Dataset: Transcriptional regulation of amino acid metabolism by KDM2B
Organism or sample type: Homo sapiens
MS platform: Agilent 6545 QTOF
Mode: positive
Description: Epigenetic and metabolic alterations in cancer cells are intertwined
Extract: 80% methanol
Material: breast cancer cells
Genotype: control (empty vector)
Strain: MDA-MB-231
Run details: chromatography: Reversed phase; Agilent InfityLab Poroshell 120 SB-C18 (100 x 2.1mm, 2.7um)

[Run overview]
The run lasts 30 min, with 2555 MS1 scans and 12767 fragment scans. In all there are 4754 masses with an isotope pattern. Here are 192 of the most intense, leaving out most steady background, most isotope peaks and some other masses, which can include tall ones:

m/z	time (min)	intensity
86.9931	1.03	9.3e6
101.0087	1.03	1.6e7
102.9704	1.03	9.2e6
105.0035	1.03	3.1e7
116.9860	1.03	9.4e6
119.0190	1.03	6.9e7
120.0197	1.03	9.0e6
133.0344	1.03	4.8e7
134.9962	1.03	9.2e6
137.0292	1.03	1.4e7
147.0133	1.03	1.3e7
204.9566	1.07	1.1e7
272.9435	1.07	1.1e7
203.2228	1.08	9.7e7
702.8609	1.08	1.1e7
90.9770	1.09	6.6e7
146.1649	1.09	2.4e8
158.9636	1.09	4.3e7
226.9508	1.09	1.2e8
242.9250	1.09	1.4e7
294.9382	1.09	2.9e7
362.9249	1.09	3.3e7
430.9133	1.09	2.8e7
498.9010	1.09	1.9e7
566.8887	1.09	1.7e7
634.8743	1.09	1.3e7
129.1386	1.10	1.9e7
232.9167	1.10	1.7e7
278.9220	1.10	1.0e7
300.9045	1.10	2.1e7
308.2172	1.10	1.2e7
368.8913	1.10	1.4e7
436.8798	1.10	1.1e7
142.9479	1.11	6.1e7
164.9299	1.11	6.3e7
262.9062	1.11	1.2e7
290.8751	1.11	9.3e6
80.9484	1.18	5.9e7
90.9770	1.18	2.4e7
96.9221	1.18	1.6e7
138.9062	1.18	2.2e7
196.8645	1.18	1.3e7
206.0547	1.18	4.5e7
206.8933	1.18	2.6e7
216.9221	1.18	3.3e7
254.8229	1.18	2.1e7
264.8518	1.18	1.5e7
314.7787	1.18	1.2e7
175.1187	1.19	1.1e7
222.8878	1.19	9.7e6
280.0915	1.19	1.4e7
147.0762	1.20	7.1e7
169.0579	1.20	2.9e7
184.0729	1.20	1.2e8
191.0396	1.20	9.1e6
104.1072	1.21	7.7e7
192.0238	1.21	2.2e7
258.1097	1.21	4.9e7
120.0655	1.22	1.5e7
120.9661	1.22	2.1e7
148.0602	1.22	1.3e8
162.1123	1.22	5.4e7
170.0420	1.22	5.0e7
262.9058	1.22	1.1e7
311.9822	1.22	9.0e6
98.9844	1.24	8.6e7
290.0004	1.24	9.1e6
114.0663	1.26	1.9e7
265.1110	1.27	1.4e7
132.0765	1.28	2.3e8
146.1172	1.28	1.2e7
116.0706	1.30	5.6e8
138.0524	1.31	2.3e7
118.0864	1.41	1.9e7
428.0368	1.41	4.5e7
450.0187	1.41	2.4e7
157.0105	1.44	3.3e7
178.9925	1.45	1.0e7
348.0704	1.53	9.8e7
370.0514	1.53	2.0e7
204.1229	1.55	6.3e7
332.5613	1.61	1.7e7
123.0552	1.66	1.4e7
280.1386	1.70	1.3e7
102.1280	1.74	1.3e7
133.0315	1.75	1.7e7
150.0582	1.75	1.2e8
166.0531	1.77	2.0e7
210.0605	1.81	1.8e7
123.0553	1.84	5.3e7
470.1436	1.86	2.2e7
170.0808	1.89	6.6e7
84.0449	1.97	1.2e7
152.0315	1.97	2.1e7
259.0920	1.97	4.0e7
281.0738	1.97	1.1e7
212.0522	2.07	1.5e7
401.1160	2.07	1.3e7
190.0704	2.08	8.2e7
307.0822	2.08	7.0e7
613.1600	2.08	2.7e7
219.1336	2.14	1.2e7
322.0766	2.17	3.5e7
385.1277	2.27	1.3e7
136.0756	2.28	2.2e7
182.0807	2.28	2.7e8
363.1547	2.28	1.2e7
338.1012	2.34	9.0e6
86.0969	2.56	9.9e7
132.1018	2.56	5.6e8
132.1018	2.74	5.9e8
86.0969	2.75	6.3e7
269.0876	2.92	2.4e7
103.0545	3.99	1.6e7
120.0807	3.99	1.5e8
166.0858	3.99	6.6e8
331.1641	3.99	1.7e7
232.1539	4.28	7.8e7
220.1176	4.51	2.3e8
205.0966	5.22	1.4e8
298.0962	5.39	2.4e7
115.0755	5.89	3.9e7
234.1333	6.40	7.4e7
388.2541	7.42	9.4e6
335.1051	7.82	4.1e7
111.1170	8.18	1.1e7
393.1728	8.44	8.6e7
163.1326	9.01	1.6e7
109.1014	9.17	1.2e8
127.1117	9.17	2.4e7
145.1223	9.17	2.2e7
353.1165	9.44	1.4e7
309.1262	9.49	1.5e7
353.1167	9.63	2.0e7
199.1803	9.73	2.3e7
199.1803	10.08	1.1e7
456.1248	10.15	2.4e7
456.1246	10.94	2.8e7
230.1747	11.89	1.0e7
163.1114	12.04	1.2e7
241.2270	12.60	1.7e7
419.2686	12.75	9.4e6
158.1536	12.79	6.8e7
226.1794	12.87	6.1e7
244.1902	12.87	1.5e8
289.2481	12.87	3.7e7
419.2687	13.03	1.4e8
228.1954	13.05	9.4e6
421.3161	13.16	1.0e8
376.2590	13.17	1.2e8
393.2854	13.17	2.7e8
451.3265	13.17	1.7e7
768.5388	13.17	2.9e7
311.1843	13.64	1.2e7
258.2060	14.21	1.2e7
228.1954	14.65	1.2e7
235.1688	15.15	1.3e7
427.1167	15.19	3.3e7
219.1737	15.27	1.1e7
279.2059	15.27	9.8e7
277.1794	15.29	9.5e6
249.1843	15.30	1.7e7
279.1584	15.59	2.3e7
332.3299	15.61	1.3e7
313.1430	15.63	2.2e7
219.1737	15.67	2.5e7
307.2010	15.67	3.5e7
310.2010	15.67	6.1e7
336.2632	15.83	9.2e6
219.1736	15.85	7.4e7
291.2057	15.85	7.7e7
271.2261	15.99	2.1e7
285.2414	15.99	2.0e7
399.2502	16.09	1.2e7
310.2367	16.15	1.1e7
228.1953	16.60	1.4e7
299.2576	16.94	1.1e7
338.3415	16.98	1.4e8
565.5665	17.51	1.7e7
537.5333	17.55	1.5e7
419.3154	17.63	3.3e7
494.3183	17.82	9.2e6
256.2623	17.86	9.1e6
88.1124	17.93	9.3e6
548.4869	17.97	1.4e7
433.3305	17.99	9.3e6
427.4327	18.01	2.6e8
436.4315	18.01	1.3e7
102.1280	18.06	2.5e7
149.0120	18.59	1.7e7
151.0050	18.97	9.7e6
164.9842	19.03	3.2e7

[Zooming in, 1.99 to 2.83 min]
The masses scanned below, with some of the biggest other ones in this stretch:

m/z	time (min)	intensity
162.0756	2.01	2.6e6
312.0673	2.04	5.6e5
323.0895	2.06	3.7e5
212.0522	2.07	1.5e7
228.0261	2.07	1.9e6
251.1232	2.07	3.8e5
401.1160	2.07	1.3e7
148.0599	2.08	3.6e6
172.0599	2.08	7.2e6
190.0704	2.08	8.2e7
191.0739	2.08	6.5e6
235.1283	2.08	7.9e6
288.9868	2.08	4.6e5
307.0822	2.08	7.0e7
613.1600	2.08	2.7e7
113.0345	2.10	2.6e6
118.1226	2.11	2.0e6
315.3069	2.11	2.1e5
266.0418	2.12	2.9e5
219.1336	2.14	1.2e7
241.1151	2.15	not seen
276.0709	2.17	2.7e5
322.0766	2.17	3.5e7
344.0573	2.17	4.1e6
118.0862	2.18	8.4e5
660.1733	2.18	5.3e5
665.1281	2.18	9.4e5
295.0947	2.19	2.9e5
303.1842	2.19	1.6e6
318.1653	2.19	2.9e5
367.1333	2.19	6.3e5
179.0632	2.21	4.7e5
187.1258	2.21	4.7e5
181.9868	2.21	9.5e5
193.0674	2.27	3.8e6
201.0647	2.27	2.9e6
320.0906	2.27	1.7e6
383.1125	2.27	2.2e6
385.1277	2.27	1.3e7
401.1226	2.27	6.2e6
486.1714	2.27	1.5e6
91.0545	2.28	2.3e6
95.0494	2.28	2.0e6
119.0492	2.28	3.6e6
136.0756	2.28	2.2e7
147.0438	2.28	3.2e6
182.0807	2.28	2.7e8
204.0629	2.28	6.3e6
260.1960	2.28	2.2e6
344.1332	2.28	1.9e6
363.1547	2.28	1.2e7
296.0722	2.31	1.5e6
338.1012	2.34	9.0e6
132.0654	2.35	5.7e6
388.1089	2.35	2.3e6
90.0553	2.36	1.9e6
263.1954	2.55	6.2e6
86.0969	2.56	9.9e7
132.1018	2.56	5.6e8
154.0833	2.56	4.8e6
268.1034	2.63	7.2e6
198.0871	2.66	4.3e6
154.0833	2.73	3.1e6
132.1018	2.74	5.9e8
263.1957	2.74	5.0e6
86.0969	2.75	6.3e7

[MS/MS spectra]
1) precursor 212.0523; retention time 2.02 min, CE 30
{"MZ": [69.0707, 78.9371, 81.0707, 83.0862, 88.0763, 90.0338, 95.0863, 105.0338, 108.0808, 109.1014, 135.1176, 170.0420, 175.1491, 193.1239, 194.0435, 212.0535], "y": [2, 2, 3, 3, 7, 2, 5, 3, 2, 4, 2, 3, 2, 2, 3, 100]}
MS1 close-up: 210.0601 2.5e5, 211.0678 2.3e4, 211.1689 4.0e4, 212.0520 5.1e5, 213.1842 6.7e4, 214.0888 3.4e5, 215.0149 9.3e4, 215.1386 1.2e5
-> Tentatively N-acetyl-dl-glutamic acid, CC(=O)NC(CCC(=O)O)C(=O)O or a related isomer (C7H11NO5, [M+Na]+). (p = 0.55). Likely class: Carboxylic acids and derivatives. This scan alone may not settle the call.
Assigned peaks: 212.0535: C7H11NNaO5+ precursor; 194.0435: C7H9NNaO4+; 170.0420: C5H9NNaO4+; 105.0338: C7H5O+; 90.0338: C6H4N+; 88.0763: C4H10NO+; 81.0707: C6H9+; 69.0707: C5H9+
Chance of each structure for C7H11NO5 [M+Na]+: N-acetyl-dl-glutamic acid, CC(=O)NC(CCC(=O)O)C(=O)O: 0.48; none of these: 0.52

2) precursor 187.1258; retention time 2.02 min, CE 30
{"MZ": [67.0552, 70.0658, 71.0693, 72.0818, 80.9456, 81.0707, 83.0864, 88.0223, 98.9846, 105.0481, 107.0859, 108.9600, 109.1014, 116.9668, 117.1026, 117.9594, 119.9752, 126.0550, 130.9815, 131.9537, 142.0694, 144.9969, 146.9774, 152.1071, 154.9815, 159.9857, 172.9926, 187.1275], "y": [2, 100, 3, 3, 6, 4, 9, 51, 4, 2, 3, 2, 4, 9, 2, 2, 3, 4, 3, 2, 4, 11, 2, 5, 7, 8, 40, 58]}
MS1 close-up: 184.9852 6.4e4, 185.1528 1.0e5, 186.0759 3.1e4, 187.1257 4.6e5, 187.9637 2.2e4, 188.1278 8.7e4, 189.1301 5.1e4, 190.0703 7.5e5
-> Tentatively 3-cyclohexyl-1,1-dimethylthiourea, CN(C)C(=S)NC1CCCCC1 (C9H18N2S, [M+H]+). This scan alone may not settle the call. (p = 0.55).
Assigned peaks: 187.1275: C9H19N2S+ precursor; 109.1014: C8H13+; 88.0223: C3H6NS+; 83.0864: C6H11+; 81.0707: C6H9+; 70.0658: C4H8N+
Chance of each structure for C9H18N2S [M+H]+: 3-cyclohexyl-1,1-dimethylthiourea, CN(C)C(=S)NC1CCCCC1: 0.55; none of these: 0.45

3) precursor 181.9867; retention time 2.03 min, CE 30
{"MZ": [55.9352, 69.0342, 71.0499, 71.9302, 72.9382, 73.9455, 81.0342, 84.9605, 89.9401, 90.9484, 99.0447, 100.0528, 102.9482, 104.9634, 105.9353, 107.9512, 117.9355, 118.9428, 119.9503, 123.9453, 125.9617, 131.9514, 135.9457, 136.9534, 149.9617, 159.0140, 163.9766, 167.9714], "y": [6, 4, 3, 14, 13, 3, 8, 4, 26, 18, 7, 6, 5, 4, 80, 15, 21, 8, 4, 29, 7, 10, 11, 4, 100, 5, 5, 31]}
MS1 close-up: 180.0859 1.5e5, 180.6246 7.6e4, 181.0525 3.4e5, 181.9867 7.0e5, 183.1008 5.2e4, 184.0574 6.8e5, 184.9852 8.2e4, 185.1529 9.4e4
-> Likely inorganic or metal-containing ion. (p = 0.80)

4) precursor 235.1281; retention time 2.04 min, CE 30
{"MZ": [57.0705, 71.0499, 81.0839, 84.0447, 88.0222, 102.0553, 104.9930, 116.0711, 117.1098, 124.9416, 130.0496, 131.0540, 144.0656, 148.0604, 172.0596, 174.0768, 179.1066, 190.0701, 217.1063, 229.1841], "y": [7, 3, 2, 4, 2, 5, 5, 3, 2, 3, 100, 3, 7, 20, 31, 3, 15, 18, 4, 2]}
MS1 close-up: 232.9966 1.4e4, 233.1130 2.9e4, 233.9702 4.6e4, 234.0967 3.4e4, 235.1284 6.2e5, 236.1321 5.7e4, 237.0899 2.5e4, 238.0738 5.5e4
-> Likely 2-(butanoylamino)pentanedioic acid, CCCC(=O)NC(CCC(=O)O)C(=O)O (C9H15NO5, [M+NH4]+). (p = 0.78). Likely class: Carboxylic acids and derivatives.
Assigned peaks: 148.0604: C5H10NO4+ from *NC(CCC(=O)O)C(=O)O; 144.0656: C6H10NO3+ from *C(NC(=O)CCC)C(=O)O; 130.0496: C5H8NO3+; 102.0553: C4H8NO2+; 57.0705: C4H9+
Chance of each structure for C9H15NO5 [M+NH4]+: 2-(butanoylamino)pentanedioic acid, CCCC(=O)NC(CCC(=O)O)C(=O)O: 0.78; none of these: 0.22

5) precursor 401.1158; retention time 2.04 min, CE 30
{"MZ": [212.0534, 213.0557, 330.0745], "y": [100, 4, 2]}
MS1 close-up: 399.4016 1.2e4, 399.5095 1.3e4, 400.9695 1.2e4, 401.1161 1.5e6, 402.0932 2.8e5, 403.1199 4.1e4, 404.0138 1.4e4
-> Appears at about the same time as scan 1, and together they fit one molecule, C7H11NO5, as [M+Na]+ there and [2M+Na]+ here. Tentatively N-acetyl-dl-glutamic acid, CC(=O)NC(CCC(=O)O)C(=O)O or a related isomer (C7H11NO5, [2M+Na]+). (p = 0.55). Likely class: Carboxylic acids and derivatives. Another ion of the same compound would help confirm this.
Assigned peaks: 212.0534: C7H11NNaO5+

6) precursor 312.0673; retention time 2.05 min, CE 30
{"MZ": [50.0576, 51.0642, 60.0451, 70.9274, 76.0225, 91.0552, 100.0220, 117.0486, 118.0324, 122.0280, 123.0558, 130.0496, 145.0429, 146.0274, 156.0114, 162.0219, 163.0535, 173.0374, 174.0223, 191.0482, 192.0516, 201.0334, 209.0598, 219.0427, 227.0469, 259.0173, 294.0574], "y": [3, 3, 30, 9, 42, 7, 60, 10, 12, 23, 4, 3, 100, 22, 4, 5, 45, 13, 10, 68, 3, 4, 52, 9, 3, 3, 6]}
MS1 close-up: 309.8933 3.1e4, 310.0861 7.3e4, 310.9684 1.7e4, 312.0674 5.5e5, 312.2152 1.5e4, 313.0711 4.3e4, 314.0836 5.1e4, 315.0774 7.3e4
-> [M+H]+ of C9H17N3O5S2; probably Cys-Ser-Cys, NC(CS)C(=O)NC(CO)C(=O)NC(CS)C(=O)O or a near isomer. (p = 0.72).
Assigned peaks: 209.0598: C6H13N2O4S+; 201.0334: C7H9N2O3S+; 191.0482: C6H11N2O3S+; 174.0223: C6H8NO3S+; 163.0535: C5H11N2O2S+; 162.0219: C5H8NO3S+; 146.0274: C5H8NO2S+; 145.0429: C5H9N2OS+; 122.0280: C3H8NO2S+; 118.0324: C4H8NOS+; 117.0486: C4H9N2S+; 100.0220: C4H6NS+; 91.0552: C7H7+; 76.0225: C2H6NS+; 60.0451: C2H6NO+

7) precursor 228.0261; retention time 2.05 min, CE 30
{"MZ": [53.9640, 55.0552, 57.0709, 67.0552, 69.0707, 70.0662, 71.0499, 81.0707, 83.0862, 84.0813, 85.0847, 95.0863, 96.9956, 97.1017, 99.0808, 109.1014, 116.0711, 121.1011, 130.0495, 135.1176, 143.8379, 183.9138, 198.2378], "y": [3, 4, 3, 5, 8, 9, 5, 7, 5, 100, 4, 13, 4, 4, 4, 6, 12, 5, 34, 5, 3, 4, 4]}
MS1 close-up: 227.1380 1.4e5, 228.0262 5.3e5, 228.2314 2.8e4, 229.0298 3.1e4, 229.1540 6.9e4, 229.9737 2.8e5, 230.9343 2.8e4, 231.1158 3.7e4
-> Elutes with scan 1, and the two masses fit one molecule, C7H11NO5, as [M+Na]+ there and [M+K]+ here. Likely N-acetyl-dl-glutamic acid, CC(=O)NC(CCC(=O)O)C(=O)O (C7H11NO5, [M+K]+). (p = 0.79). Likely class: Carboxylic acids and derivatives.
Assigned peaks: 130.0495: C5H8NO3+ from *CC(NC(C)=O)C(=O)O; 116.0711: C5H10NO2+; 84.0813: C5H10N+; 81.0707: C6H9+; 71.0499: C4H7O+; 70.0662: C4H8N+; 69.0707: C5H9+; 67.0552: C5H7+; 55.0552: C4H7+
Chance of each structure for C7H11NO5 [M+K]+: N-acetyl-dl-glutamic acid, CC(=O)NC(CCC(=O)O)C(=O)O: 0.79; none of these: 0.21

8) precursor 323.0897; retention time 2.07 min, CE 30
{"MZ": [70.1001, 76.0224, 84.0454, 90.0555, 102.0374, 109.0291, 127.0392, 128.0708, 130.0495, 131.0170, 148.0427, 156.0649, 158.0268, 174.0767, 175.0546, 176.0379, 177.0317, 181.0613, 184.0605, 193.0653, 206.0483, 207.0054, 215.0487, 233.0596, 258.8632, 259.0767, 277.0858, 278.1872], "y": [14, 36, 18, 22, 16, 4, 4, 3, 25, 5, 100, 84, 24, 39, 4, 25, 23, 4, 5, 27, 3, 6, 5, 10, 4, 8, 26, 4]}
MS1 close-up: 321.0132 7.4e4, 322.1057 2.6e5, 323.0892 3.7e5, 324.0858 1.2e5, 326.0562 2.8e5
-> Best ion formula, uncertain: C11H19N2O7S+. (p = 0.51). Likely class: Carboxylic acids and derivatives.
Assigned peaks: 277.0858: C10H17N2O5S+; 259.0767: C10H15N2O4S+; 233.0596: C8H13N2O4S+; 215.0487: C8H11N2O3S+; 193.0653: C6H13N2O3S+; 184.0605: C8H10NO4+; 176.0379: C6H10NO3S+; 174.0767: C7H12NO4+; 158.0268: C6H8NO2S+; 148.0427: C5H10NO2S+; 131.0170: C5H7O2S+; 130.0495: C5H8NO3+; 102.0374: C4H8NS+; 90.0555: C3H8NO2+; 84.0454: C4H6NO+; 76.0224: C2H6NS+

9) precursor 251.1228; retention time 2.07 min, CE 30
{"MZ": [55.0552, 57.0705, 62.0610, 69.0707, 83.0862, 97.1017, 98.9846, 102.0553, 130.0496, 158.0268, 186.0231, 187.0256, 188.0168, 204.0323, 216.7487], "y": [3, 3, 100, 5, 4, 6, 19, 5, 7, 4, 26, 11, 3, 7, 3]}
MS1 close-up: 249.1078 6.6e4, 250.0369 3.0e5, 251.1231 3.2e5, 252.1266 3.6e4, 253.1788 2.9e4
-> Best ion formula, uncertain: C9H19N2O6+. Another ion of the same compound would help confirm this. (p = 0.67).
Assigned peaks: 130.0496: C5H8NO3+; 102.0553: C4H8NO2+; 97.1017: C7H13+; 69.0707: C5H9+; 62.0610: C2H8NO+

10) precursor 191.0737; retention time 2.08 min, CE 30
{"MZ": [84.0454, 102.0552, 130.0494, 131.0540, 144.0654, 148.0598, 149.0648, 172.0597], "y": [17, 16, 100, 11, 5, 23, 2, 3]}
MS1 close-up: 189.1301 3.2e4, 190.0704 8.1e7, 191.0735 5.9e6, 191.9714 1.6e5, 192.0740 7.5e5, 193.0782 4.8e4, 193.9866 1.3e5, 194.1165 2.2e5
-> Likely N-acetyl-dl-glutamic acid, CC(=O)NC(CCC(=O)O)C(=O)O (C7H11NO5, [M+H]+). (p = 0.85) Likely class: Carboxylic acids and derivatives. The selected precursor is its M+1 isotope peak.

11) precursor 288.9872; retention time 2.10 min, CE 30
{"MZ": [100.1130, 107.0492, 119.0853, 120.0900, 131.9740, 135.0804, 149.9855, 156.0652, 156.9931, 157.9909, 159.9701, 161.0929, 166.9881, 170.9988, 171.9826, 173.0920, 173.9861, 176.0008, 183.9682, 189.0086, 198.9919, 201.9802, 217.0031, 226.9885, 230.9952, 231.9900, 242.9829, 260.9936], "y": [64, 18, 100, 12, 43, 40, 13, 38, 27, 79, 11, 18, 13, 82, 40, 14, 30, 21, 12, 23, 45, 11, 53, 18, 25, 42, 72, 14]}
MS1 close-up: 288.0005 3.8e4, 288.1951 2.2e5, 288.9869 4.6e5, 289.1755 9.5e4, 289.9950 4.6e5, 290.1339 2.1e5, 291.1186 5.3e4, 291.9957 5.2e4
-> Precursor loses CO to 260.9936, CH2O2 to 242.9829. No confident formula. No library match.

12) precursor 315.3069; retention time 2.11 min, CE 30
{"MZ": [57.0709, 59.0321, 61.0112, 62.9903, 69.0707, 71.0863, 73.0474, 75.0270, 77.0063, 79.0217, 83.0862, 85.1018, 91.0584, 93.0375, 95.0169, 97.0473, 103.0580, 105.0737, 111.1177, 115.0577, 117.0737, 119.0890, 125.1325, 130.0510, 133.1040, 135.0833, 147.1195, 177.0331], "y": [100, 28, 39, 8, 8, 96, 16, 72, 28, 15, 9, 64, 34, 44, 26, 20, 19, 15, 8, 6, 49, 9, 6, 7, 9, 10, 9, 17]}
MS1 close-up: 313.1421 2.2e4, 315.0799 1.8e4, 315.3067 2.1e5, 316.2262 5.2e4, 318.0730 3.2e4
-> Low-mass fragments fit 111.1177 C8H15+, 85.1018 C6H13+, 83.0862 C6H11+, 71.0863 C5H11+. No confident formula. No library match.

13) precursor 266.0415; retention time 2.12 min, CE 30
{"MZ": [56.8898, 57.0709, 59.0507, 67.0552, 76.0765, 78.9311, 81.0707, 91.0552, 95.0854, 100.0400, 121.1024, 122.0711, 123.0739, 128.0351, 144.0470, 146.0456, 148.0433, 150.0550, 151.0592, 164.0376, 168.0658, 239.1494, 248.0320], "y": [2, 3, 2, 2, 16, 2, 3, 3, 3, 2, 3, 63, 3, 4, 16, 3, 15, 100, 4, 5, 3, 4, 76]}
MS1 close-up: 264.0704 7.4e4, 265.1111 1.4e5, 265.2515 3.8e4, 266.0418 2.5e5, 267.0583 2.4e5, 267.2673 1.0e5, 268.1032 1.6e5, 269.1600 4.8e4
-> Best ion formula, uncertain: C10H13KNO5+. Another ion of the same compound would help confirm this. (p = 0.71).
Assigned peaks: 248.0320: C10H11KNO4+; 150.0550: C8H8NO2+; 128.0351: C5H6NO3+; 76.0765: C3H10NO+

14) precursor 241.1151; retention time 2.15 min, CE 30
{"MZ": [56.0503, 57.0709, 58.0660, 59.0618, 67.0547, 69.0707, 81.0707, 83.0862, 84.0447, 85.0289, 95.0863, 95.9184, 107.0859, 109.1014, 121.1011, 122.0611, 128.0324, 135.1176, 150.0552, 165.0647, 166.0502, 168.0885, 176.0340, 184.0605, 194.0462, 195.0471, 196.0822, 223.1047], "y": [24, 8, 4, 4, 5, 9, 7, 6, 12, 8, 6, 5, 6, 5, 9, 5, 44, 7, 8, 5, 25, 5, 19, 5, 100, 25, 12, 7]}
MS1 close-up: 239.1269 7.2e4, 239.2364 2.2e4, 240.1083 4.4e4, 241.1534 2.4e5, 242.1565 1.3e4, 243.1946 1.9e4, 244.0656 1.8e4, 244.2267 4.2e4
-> Composition C9H18N2NaO4+; not identified further. Another ion of the same compound would help confirm this.

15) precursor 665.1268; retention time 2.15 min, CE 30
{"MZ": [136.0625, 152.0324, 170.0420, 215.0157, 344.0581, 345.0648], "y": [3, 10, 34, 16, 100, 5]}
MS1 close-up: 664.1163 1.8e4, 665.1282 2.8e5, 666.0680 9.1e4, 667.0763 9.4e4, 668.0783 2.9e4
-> Best ion formula, uncertain: C22H30N2NaO20+. (p = 0.59).
Assigned peaks: 215.0157: C3H7N2O9+; 152.0324: C5H7NNaO3+

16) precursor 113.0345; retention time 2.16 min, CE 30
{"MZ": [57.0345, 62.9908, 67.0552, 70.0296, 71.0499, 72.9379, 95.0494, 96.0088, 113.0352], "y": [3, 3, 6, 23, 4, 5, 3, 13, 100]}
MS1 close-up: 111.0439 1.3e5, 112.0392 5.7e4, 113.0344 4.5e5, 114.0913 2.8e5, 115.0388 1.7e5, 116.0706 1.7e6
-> C4H5N2O2+; most likely C4H4N2O2 as [M+H]+. No structure assigned. (p = 0.97).
Assigned peaks: 113.0352: C4H5N2O2+ precursor; 96.0088: C4H2NO2+; 70.0296: C3H4NO+; 57.0345: C3H5O+
Chance of each structure for C4H4N2O2 [M+H]+: Uracil, O=c1cc[nH]c(=O)[nH]1: 0.17; none of these: 0.83

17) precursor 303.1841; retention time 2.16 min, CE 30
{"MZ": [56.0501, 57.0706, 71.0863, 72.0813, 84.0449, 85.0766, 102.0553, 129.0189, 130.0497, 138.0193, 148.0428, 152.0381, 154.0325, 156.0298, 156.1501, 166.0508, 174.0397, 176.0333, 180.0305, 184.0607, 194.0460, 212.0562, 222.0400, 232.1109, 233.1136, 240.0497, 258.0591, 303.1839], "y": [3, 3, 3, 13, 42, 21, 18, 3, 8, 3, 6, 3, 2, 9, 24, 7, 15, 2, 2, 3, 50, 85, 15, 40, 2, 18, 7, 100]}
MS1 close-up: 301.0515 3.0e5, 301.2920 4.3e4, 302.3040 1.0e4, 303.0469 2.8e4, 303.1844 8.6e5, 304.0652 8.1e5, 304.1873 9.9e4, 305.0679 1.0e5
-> Low-mass fragments fit 156.1501 C8H18N3+, 102.0553 C4H8NO2+, 85.0766 C4H9N2+, 84.0449 C4H6NO+, 72.0813 C4H10N+. No confident formula. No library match.

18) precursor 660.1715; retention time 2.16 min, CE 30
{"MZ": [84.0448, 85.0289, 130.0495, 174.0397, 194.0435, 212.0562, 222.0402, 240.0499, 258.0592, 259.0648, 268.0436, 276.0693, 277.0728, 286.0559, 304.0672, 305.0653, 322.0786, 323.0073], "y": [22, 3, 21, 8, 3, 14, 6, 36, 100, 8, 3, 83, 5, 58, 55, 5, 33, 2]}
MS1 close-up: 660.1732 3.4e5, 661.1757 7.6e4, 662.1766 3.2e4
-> Best ion formula, uncertain: C22H34N3O20+. Another ion of the same compound would help confirm this. (p = 0.70).
Assigned peaks: 322.0786: C11H16NO10+; 304.0672: C11H14NO9+; 286.0559: C11H12NO8+; 222.0402: C10H8NO5+; 212.0562: C9H10NO5+; 174.0397: C6H8NO5+; 130.0495: C5H8NO3+; 84.0448: C4H6NO+

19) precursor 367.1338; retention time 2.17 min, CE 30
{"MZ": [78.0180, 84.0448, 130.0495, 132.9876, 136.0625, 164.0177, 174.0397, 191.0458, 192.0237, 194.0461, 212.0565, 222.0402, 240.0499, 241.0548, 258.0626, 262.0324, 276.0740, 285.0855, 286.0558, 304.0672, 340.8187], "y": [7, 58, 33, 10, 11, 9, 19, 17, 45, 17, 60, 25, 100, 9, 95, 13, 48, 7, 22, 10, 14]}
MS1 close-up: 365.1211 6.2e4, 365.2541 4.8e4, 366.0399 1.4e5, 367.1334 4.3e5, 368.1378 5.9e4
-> Low-mass fragments fit 136.0625 C5H6N5+, 84.0448 C4H6NO+. No confident formula. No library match.

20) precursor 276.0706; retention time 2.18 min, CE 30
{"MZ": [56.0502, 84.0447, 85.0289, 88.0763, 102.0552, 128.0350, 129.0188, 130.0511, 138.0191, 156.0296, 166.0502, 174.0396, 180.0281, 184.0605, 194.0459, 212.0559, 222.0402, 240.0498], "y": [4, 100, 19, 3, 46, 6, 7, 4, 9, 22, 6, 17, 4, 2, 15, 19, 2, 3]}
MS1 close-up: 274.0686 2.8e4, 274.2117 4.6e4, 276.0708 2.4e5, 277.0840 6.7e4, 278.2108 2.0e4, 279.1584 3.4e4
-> Composition C10H14NO8+; not identified further. (p = 1.00). Likely class: Carboxylic acids and derivatives.
Assigned peaks: 212.0559: C9H10NO5+; 194.0459: C9H8NO4+; 174.0396: C6H8NO5+; 166.0502: C8H8NO3+; 156.0296: C6H6NO4+; 138.0191: C6H4NO3+; 129.0188: C5H5O4+; 128.0350: C5H6NO3+; 102.0552: C4H8NO2+; 85.0289: C4H5O2+; 84.0447: C4H6NO+; 56.0502: C3H6N+

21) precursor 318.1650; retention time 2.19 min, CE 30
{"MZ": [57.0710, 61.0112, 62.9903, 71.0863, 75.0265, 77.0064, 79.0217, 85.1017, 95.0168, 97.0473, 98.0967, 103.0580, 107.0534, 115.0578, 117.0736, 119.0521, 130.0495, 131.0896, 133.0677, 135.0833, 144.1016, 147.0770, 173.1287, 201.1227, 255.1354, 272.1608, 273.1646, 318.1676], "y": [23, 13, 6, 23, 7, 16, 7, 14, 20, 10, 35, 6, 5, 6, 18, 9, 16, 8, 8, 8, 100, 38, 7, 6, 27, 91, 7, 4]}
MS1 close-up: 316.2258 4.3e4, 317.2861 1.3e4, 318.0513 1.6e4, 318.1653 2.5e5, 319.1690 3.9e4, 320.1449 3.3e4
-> Precursor loses CH2O2 to 272.1608. Low-mass fragments fit 173.1287 C8H17N2O2+, 147.0770 C5H11N2O3+, 98.0967 C6H12N+, 85.1017 C6H13+, 71.0863 C5H11+. No confident formula. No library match.

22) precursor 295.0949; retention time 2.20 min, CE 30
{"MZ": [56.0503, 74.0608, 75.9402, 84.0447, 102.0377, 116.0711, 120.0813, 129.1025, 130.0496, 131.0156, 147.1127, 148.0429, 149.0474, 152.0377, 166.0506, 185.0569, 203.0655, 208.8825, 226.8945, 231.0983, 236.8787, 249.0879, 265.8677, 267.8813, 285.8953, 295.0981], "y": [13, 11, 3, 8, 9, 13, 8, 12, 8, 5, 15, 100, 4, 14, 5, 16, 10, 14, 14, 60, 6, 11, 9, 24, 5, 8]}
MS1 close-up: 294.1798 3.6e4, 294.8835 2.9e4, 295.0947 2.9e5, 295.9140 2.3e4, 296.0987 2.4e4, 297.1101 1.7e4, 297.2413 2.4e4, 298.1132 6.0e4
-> C10H19N2O6S+; most likely C10H18N2O6S as [M+H]+. No structure assigned. (p = 0.90). Likely class: Carboxylic acids and derivatives.
Assigned peaks: 295.0981: C10H19N2O6S+ precursor; 231.0983: C9H15N2O5+; 185.0569: C7H9N2O4+; 166.0506: C8H8NO3+; 152.0377: C4H10NO3S+; 148.0429: C5H10NO2S+; 147.1127: C6H15N2O2+; 131.0156: C5H7O2S+; 130.0496: C5H8NO3+; 129.1025: C6H13N2O+; 120.0813: C8H10N+; 116.0711: C5H10NO2+; 102.0377: C4H8NS+; 84.0447: C4H6NO+; 74.0608: C3H8NO+; 56.0503: C3H6N+

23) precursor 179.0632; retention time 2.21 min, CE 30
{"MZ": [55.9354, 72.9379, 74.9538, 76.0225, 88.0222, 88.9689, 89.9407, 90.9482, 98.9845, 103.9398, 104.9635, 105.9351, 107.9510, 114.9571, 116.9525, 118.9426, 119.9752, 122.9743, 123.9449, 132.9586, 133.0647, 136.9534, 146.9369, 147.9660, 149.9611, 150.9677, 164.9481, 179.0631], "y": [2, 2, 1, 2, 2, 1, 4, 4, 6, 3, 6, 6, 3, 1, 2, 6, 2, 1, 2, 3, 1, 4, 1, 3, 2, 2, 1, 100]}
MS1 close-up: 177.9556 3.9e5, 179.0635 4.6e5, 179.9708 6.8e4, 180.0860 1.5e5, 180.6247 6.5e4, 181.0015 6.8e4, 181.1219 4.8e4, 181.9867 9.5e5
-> Likely inorganic or metal-containing ion. (p = 0.80)

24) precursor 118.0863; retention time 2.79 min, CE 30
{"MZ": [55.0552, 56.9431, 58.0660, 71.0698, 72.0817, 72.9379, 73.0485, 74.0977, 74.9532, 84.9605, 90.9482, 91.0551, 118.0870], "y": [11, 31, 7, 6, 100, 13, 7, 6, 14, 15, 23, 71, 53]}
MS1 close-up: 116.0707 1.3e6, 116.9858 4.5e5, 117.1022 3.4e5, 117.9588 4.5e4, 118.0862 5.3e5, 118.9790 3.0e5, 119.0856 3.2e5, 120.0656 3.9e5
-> Composition C5H12NO2+; not identified further. Much of the strong signal is not assigned to this ion.

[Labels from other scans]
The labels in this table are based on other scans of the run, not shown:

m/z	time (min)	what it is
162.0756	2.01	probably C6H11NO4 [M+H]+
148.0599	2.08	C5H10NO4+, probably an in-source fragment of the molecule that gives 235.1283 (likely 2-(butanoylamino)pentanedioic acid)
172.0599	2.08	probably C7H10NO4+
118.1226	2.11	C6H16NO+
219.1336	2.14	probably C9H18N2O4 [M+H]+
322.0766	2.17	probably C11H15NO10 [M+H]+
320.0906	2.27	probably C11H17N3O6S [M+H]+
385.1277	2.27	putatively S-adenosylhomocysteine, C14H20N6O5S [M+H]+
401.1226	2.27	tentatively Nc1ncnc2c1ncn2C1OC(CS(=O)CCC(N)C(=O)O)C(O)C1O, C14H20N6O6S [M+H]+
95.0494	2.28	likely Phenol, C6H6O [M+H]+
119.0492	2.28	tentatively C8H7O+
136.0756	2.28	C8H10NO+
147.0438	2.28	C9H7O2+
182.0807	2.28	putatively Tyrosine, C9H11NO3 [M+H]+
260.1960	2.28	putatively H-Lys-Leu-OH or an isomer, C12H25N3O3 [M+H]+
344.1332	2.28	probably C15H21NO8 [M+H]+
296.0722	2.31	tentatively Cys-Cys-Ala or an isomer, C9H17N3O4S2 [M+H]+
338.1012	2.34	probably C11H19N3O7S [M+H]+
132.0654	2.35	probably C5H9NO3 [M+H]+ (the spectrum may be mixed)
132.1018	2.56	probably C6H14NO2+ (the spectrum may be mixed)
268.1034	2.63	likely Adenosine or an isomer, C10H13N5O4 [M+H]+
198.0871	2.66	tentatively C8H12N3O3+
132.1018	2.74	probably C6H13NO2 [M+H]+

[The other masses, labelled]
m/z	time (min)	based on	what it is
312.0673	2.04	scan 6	likely Cys-Ser-Cys or an isomer, C9H17N3O5S2 [M+H]+
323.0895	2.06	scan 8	tentatively C11H19N2O7S+
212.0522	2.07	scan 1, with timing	probably [M+Na]+ of the molecule that gives 228.0261 (likely N-acetyl-dl-glutamic acid)
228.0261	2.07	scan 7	likely N-acetyl-dl-glutamic acid, C7H11NO5 [M+K]+
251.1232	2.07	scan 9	tentatively C9H19N2O6+
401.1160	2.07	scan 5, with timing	probably [2M+Na]+ of the molecule that gives 228.0261 (likely N-acetyl-dl-glutamic acid)
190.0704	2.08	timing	probably [M+H]+ of the molecule that gives 228.0261 (likely N-acetyl-dl-glutamic acid)
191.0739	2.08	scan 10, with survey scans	probably an isotope peak of 190.0704
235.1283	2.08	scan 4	likely 2-(butanoylamino)pentanedioic acid, C9H15NO5 [M+NH4]+
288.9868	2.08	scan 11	unknown
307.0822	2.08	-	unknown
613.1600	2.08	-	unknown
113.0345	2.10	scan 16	probably C4H4N2O2 [M+H]+
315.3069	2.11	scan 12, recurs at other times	unknown (perhaps background, or a peak's tail)
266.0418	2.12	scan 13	tentatively C10H13KNO5+
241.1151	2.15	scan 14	probably C9H18N2NaO4+ (not in the survey scan, so doubtful)
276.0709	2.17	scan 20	C10H14NO8+
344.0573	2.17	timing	probably [M+Na]+ of the molecule that gives 322.0766 (C11H15NO10)
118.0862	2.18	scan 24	probably C5H12NO2+ (the spectrum may be mixed)
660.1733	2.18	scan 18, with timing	probably [2M+NH4]+ of the molecule that gives 322.0766 (C11H15NO10)
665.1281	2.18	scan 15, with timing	probably [2M+Na]+ of the molecule that gives 322.0766 (C11H15NO10)
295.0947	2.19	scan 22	probably C10H18N2O6S [M+H]+
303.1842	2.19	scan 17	unknown
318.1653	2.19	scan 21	unknown
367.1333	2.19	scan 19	unknown
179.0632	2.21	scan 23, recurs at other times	probably an inorganic or metal-containing ion (perhaps background, or a peak's tail)
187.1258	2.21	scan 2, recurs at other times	tentatively 3-cyclohexyl-1,1-dimethylthiourea, C9H18N2S [M+H]+ (perhaps background, or a peak's tail)
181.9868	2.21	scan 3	probably an inorganic or metal-containing ion
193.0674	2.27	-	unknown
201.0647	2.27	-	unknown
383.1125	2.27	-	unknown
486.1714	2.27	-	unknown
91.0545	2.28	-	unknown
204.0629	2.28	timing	probably [M+Na]+ of the molecule that gives 182.0807 (putatively Tyrosine)
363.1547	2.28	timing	probably [2M+H]+ of the molecule that gives 182.0807 (putatively Tyrosine)
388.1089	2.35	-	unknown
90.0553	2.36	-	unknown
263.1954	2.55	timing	probably [2M+H]+ of the molecule that gives 132.1018 (C6H13NO2)
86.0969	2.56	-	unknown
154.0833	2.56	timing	probably [M+Na]+ of the molecule that gives 132.1018 (C6H13NO2)
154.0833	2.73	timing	probably [M+Na]+ of the molecule that gives 132.1018 (C6H13NO2)
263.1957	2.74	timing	probably [2M+H]+ of the molecule that gives 132.1018 (C6H13NO2)
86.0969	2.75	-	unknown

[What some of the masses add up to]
- At 2.07 min, 4 masses probably come from one molecule, likely N-acetyl-dl-glutamic acid (C7H11NO5): 228.0261 [M+K]+, 190.0704 [M+H]+, 212.0522 [M+Na]+ and 401.1160 [2M+Na]+.
- At 2.08 min, 2 masses probably come from one molecule, likely 2-(butanoylamino)pentanedioic acid (C9H15NO5): 235.1283 [M+NH4]+ and 148.0599 fragment.
- At 2.17 min, 4 masses probably come from one molecule, C11H15NO10: 322.0766 [M+H]+, 344.0573 [M+Na]+, 665.1281 [2M+Na]+ and 660.1733 [2M+NH4]+.
- At 2.28 min, 3 masses probably come from one molecule, putatively Tyrosine (C9H11NO3): 182.0807 [M+H]+, 204.0629 [M+Na]+ and 363.1547 [2M+H]+.
- At 2.56 min, 3 masses probably come from one molecule, C6H13NO2: 132.1018 [M+H]+, 154.0833 [M+Na]+ and 263.1954 [2M+H]+.
- At 2.74 min, 3 masses probably come from one molecule, C6H13NO2: 132.1018 [M+H]+, 154.0833 [M+Na]+ and 263.1957 [2M+H]+.